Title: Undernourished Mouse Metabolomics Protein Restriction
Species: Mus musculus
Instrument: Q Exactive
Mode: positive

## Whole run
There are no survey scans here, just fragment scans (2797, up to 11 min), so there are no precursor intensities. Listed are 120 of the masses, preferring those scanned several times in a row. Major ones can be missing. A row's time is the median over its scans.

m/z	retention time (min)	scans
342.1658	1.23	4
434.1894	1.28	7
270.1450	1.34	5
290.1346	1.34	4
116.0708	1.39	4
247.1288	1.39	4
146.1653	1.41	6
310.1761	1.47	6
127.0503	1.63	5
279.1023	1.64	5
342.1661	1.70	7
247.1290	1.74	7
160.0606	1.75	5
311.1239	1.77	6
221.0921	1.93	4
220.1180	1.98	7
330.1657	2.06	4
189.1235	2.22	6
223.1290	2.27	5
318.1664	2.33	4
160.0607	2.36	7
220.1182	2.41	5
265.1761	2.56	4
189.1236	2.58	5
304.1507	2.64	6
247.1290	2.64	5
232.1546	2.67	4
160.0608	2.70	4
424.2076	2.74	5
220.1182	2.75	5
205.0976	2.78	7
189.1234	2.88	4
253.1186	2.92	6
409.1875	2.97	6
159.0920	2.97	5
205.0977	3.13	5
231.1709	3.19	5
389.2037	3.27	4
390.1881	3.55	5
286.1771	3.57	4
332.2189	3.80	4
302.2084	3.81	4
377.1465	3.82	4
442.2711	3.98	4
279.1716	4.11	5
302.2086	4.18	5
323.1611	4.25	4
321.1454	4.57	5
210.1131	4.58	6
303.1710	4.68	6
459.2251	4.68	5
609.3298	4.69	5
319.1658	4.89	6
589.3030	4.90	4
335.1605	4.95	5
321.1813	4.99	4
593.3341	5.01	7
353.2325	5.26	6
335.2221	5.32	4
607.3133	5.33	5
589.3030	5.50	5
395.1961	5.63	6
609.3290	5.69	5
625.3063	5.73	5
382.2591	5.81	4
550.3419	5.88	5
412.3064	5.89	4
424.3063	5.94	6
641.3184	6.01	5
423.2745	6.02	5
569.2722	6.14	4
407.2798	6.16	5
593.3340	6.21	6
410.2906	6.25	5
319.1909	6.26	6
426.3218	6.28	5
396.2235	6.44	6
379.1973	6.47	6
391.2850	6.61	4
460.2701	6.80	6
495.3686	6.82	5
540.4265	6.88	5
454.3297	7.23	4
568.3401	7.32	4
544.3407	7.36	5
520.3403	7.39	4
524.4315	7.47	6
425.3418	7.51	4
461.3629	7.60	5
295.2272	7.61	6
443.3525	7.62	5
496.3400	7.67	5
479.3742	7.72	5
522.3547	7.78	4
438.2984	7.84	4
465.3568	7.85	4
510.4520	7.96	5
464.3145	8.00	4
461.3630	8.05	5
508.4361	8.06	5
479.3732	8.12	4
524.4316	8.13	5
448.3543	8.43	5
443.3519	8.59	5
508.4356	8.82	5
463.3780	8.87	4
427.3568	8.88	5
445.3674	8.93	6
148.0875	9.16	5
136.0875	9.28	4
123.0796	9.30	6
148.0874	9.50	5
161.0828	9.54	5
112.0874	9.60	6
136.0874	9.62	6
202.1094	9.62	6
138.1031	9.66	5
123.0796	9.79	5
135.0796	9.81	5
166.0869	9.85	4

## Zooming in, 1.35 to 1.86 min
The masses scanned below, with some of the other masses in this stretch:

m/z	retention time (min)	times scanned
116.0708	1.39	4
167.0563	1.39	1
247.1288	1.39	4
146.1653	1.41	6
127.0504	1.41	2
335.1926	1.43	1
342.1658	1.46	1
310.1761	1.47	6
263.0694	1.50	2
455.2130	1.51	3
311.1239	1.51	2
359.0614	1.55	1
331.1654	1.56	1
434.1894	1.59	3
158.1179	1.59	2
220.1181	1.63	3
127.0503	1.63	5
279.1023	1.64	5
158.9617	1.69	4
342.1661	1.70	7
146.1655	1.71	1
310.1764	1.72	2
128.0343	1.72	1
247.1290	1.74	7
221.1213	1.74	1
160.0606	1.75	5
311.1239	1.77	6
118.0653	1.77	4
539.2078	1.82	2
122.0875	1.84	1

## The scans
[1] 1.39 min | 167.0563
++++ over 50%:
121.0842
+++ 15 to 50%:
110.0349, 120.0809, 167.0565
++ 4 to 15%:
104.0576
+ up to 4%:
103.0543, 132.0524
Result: Ion formula C6H7N4O2+; adduct and structure open. This scan alone may not settle the call. Some main peaks are unassigned, so the spectrum may be mixed.

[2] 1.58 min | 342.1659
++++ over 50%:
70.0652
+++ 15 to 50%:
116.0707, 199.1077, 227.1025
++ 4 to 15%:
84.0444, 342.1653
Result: Likely Pro-Glu-Pro, O=C(O)CCC(NC(=O)C1CCCN1)C(=O)N1CCCC1C(=O)O or a close isomer (C15H23N3O6, [M+H]+). Class: Polypeptides.
Peaks:
- 70.0652 C4H8N+
- 84.0444 C4H6NO+
- 116.0707 C5H10NO2+
- 199.1077 C9H15N2O3+
- 227.1025 C10H15N2O4+
- 342.1653 precursor

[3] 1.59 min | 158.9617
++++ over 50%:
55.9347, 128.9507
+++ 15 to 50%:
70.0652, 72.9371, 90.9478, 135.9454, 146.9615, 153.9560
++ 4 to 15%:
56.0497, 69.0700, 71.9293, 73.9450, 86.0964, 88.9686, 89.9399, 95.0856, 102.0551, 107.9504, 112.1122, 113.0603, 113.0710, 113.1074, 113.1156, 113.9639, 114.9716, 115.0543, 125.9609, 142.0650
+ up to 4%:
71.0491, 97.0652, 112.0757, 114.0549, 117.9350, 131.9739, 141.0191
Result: Likely salt cluster ion.

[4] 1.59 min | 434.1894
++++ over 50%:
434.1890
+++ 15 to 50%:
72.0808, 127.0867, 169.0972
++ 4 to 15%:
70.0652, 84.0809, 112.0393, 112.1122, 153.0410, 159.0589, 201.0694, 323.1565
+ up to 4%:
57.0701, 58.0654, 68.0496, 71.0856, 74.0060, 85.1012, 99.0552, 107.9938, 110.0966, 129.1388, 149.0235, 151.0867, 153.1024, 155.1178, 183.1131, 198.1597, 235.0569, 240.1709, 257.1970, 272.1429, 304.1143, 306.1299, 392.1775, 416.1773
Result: Likely formula C17H31N5O4S2 ([M+H]+, ion C17H32N5O4S2+). Class: Carboxylic acids and derivatives.
Peaks:
- 57.0701 C4H9+
- 58.0654 C3H8N+
- 68.0496 C4H6N+
- 70.0652 C4H8N+
- 71.0856 C5H11+
- 72.0808 C4H10N+
- 74.0060 C2H4NS+
- 84.0809 C5H10N+
- 85.1012 C6H13+
- 99.0552 C4H7N2O+
- 107.9938 C2H6NS2+
- 110.0966 C7H12N+
- 112.0393 C5H6NO2+
- 112.1122 C7H14N+
- 127.0867 C6H11N2O+
- 129.1388 C7H17N2+
- 149.0235 C8H5O3+
- 151.0867 C8H11N2O+
- 153.1024 C8H13N2O+
- 155.1178 C8H15N2O+
- 159.0589 C6H11N2OS+
- 169.0972 C8H13N2O2+
- 183.1131 C9H15N2O2+
- 198.1597 C10H20N3O+
- 240.1709 C12H22N3O2+
- 257.1970 C12H25N4O2+
- 272.1429 C12H22N3O2S+
- 304.1143 C12H22N3O2S2+
- 306.1299 C12H24N3O2S2+
- 323.1565 C12H27N4O2S2+
- 392.1775 C15H30N5O3S2+ loss of C2H2O
- 416.1773 C17H30N5O3S2+ loss of H2O
- 434.1890 precursor

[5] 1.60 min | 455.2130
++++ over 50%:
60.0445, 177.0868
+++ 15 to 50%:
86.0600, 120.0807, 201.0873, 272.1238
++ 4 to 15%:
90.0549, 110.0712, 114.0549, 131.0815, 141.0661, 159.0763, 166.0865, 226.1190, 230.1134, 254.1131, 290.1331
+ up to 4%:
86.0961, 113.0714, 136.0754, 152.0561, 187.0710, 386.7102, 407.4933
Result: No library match. No confident formula. Low-mass fragments fit 159.0763 C6H11N2O3+, 120.0807 C8H10N+, 114.0549 C5H8NO2+, 110.0712 C5H8N3+, 90.0549 C3H8NO2+, 86.0600 C4H8NO+, 60.0445 C2H6NO+. Commonly read as 120.0807 (phenylalanine immonium), though other structures fit.

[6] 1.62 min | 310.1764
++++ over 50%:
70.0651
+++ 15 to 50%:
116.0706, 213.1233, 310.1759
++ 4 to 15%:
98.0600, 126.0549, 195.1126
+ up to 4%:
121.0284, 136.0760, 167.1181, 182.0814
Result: Likely Pro-Pro-Pro, O=C(O)C1CCCN1C(=O)C1CCCN1C(=O)C1CCCN1 or a close isomer (C15H23N3O4, [M+H]+). Class: Polypeptides.
Peaks:
- 70.0651 C4H8N+
- 98.0600 C5H8NO+
- 116.0706 C5H10NO2+
- 126.0549 C6H8NO2+
- 195.1126 C10H15N2O2+
- 213.1233 C10H17N2O3+ loss of C5H7NO
- 310.1759 precursor

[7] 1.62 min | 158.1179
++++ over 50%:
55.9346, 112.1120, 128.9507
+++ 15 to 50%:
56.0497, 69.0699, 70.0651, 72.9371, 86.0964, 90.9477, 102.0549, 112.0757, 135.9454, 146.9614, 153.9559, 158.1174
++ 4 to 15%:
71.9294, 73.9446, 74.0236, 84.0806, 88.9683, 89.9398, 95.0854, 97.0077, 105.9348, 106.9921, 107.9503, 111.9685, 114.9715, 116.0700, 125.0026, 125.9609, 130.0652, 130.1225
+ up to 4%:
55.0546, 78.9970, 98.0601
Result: Ion formula C8H16NO2+; adduct and structure open. This scan alone may not settle the call. Some main peaks are unassigned, so the spectrum may be mixed.

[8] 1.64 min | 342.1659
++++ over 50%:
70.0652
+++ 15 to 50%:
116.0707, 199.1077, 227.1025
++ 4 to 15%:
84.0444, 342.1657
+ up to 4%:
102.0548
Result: Likely Pro-Glu-Pro, O=C(O)CCC(NC(=O)C1CCCN1)C(=O)N1CCCC1C(=O)O or a close isomer (C15H23N3O6, [M+H]+). Class: Polypeptides.
Peaks:
- 70.0652 C4H8N+
- 84.0444 C4H6NO+
- 116.0707 C5H10NO2+
- 199.1077 C9H15N2O3+
- 227.1025 C10H15N2O4+
- 342.1657 precursor

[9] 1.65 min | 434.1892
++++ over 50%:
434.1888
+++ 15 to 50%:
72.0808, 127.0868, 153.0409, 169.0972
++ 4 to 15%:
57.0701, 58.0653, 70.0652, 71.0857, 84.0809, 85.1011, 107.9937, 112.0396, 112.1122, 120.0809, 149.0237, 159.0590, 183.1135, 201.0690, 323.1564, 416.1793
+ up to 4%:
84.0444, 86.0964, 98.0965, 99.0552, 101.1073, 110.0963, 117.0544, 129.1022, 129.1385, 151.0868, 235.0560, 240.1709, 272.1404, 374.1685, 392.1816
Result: Ion formula probably C17H32N5O4S2+.
Peaks:
- 57.0701 C4H9+
- 58.0653 C3H8N+
- 70.0652 C4H8N+
- 71.0857 C5H11+
- 72.0808 C4H10N+
- 84.0444 C4H6NO+
- 84.0809 C5H10N+
- 85.1011 C6H13+
- 86.0964 C5H12N+
- 98.0965 C6H12N+
- 99.0552 C4H7N2O+
- 101.1073 C5H13N2+
- 107.9937 C2H6NS2+
- 110.0963 C7H12N+
- 112.0396 C5H6NO2+
- 112.1122 C7H14N+
- 117.0544 C5H9O3+
- 120.0809 C8H10N+
- 127.0868 C6H11N2O+
- 129.1022 C6H13N2O+
- 129.1385 C7H17N2+
- 149.0237 C8H5O3+
- 151.0868 C8H11N2O+
- 159.0590 C6H11N2OS+
- 169.0972 C8H13N2O2+
- 183.1135 C9H15N2O2+
- 240.1709 C12H22N3O2+
- 272.1404 C15H18N3O2+
- 323.1564 C12H27N4O2S2+
- 374.1685 C15H28N5O2S2+ loss of C2H4O2
- 416.1793 C17H30N5O3S2+ loss of H2O
- 434.1888 precursor

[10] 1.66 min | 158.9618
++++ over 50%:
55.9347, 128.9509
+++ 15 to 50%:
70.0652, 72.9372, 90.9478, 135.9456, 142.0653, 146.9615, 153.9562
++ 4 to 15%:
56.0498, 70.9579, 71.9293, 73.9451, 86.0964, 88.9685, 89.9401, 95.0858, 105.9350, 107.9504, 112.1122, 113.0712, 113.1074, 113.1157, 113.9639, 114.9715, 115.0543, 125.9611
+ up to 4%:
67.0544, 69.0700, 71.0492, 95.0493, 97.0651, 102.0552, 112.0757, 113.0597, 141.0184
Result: Likely salt cluster ion.

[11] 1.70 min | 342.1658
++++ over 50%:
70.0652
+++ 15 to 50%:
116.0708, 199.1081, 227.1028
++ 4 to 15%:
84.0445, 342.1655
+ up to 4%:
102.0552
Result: Likely Pro-Glu-Pro, O=C(O)CCC(NC(=O)C1CCCN1)C(=O)N1CCCC1C(=O)O or a close isomer (C15H23N3O6, [M+H]+). Class: Polypeptides.
Peaks:
- 70.0652 C4H8N+
- 84.0445 C4H6NO+
- 116.0708 C5H10NO2+
- 199.1081 C9H15N2O3+
- 227.1028 C10H15N2O4+
- 342.1655 precursor

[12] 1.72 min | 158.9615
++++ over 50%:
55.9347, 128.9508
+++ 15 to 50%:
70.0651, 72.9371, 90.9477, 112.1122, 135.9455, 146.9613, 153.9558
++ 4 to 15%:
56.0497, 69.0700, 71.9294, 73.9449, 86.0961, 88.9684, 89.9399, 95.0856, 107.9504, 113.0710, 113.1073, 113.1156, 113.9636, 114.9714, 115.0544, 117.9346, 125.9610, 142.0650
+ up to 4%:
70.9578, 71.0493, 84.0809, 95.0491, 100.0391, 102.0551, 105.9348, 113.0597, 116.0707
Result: Likely salt cluster ion.

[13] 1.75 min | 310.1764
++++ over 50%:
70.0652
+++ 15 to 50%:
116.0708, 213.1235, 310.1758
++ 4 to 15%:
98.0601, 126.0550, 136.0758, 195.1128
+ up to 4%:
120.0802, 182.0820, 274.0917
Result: Likely Pro-Pro-Pro, O=C(O)C1CCCN1C(=O)C1CCCN1C(=O)C1CCCN1 or a close isomer (C15H23N3O4, [M+H]+). Class: Polypeptides.
Peaks:
- 70.0652 C4H8N+
- 98.0601 C5H8NO+
- 116.0708 C5H10NO2+
- 126.0550 C6H8NO2+
- 136.0758 C8H10NO+
- 195.1128 C10H15N2O2+
- 213.1235 C10H17N2O3+ loss of C5H7NO
- 310.1758 precursor

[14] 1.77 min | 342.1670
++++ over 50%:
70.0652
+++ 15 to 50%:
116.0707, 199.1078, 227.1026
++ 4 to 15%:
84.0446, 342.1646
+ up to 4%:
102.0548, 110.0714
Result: Likely Pro-Glu-Pro, O=C(O)CCC(NC(=O)C1CCCN1)C(=O)N1CCCC1C(=O)O or a close isomer (C15H23N3O6, [M+H]+). Class: Polypeptides.
Peaks:
- 70.0652 C4H8N+
- 84.0446 C4H6NO+
- 116.0707 C5H10NO2+
- 199.1078 C9H15N2O3+
- 227.1026 C10H15N2O4+
- 342.1646 precursor

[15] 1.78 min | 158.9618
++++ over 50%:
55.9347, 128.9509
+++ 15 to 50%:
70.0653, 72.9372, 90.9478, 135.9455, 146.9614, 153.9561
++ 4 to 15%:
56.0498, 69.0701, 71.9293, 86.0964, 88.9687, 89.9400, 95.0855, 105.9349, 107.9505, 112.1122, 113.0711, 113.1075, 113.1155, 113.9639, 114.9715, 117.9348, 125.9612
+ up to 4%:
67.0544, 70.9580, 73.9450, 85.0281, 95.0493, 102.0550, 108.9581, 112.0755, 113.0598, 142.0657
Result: Likely salt cluster ion.

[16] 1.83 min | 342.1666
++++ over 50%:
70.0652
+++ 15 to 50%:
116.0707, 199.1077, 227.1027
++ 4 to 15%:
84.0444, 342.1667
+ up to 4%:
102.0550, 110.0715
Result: Likely Pro-Glu-Pro, O=C(O)CCC(NC(=O)C1CCCN1)C(=O)N1CCCC1C(=O)O or a close isomer (C15H23N3O6, [M+H]+). Class: Polypeptides.
Peaks:
- 70.0652 C4H8N+
- 84.0444 C4H6NO+
- 116.0707 C5H10NO2+
- 199.1077 C9H15N2O3+
- 227.1027 C10H15N2O4+
- 342.1667 precursor

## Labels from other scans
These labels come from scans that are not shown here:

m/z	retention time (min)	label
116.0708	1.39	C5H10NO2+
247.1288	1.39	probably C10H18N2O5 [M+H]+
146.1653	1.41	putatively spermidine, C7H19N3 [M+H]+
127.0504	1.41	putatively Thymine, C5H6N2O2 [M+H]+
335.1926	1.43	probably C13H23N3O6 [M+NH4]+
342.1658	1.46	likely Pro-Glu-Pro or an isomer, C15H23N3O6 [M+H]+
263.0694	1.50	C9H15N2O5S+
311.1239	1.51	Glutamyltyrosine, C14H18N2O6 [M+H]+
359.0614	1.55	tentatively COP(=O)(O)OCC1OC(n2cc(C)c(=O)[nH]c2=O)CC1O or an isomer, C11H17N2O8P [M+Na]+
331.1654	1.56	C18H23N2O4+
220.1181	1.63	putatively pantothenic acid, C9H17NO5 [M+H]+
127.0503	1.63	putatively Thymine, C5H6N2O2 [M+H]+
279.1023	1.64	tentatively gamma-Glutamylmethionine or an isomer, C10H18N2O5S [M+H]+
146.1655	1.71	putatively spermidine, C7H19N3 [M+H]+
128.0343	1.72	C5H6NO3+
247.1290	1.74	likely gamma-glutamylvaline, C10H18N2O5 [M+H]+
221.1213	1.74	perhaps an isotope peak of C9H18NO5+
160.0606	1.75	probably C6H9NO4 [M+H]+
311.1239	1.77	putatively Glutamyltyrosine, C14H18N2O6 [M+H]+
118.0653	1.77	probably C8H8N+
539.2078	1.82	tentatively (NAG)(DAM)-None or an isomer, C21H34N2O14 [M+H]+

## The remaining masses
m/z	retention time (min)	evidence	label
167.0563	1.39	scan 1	probably C6H7N4O2+ (the spectrum may be mixed)
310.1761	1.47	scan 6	likely Pro-Pro-Pro or an isomer, C15H23N3O4 [M+H]+
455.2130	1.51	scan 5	unknown
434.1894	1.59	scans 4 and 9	probably C17H31N5O4S2 [M+H]+
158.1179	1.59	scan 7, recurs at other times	probably C8H16NO2+ (the spectrum may be mixed) (perhaps background, or a peak's tail)
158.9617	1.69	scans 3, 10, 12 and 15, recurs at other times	probably a salt cluster ion (perhaps background, or a peak's tail)
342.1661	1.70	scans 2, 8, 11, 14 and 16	likely Pro-Glu-Pro or an isomer, C15H23N3O6 [M+H]+
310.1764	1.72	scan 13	likely Pro-Pro-Pro or an isomer, C15H23N3O4 [M+H]+
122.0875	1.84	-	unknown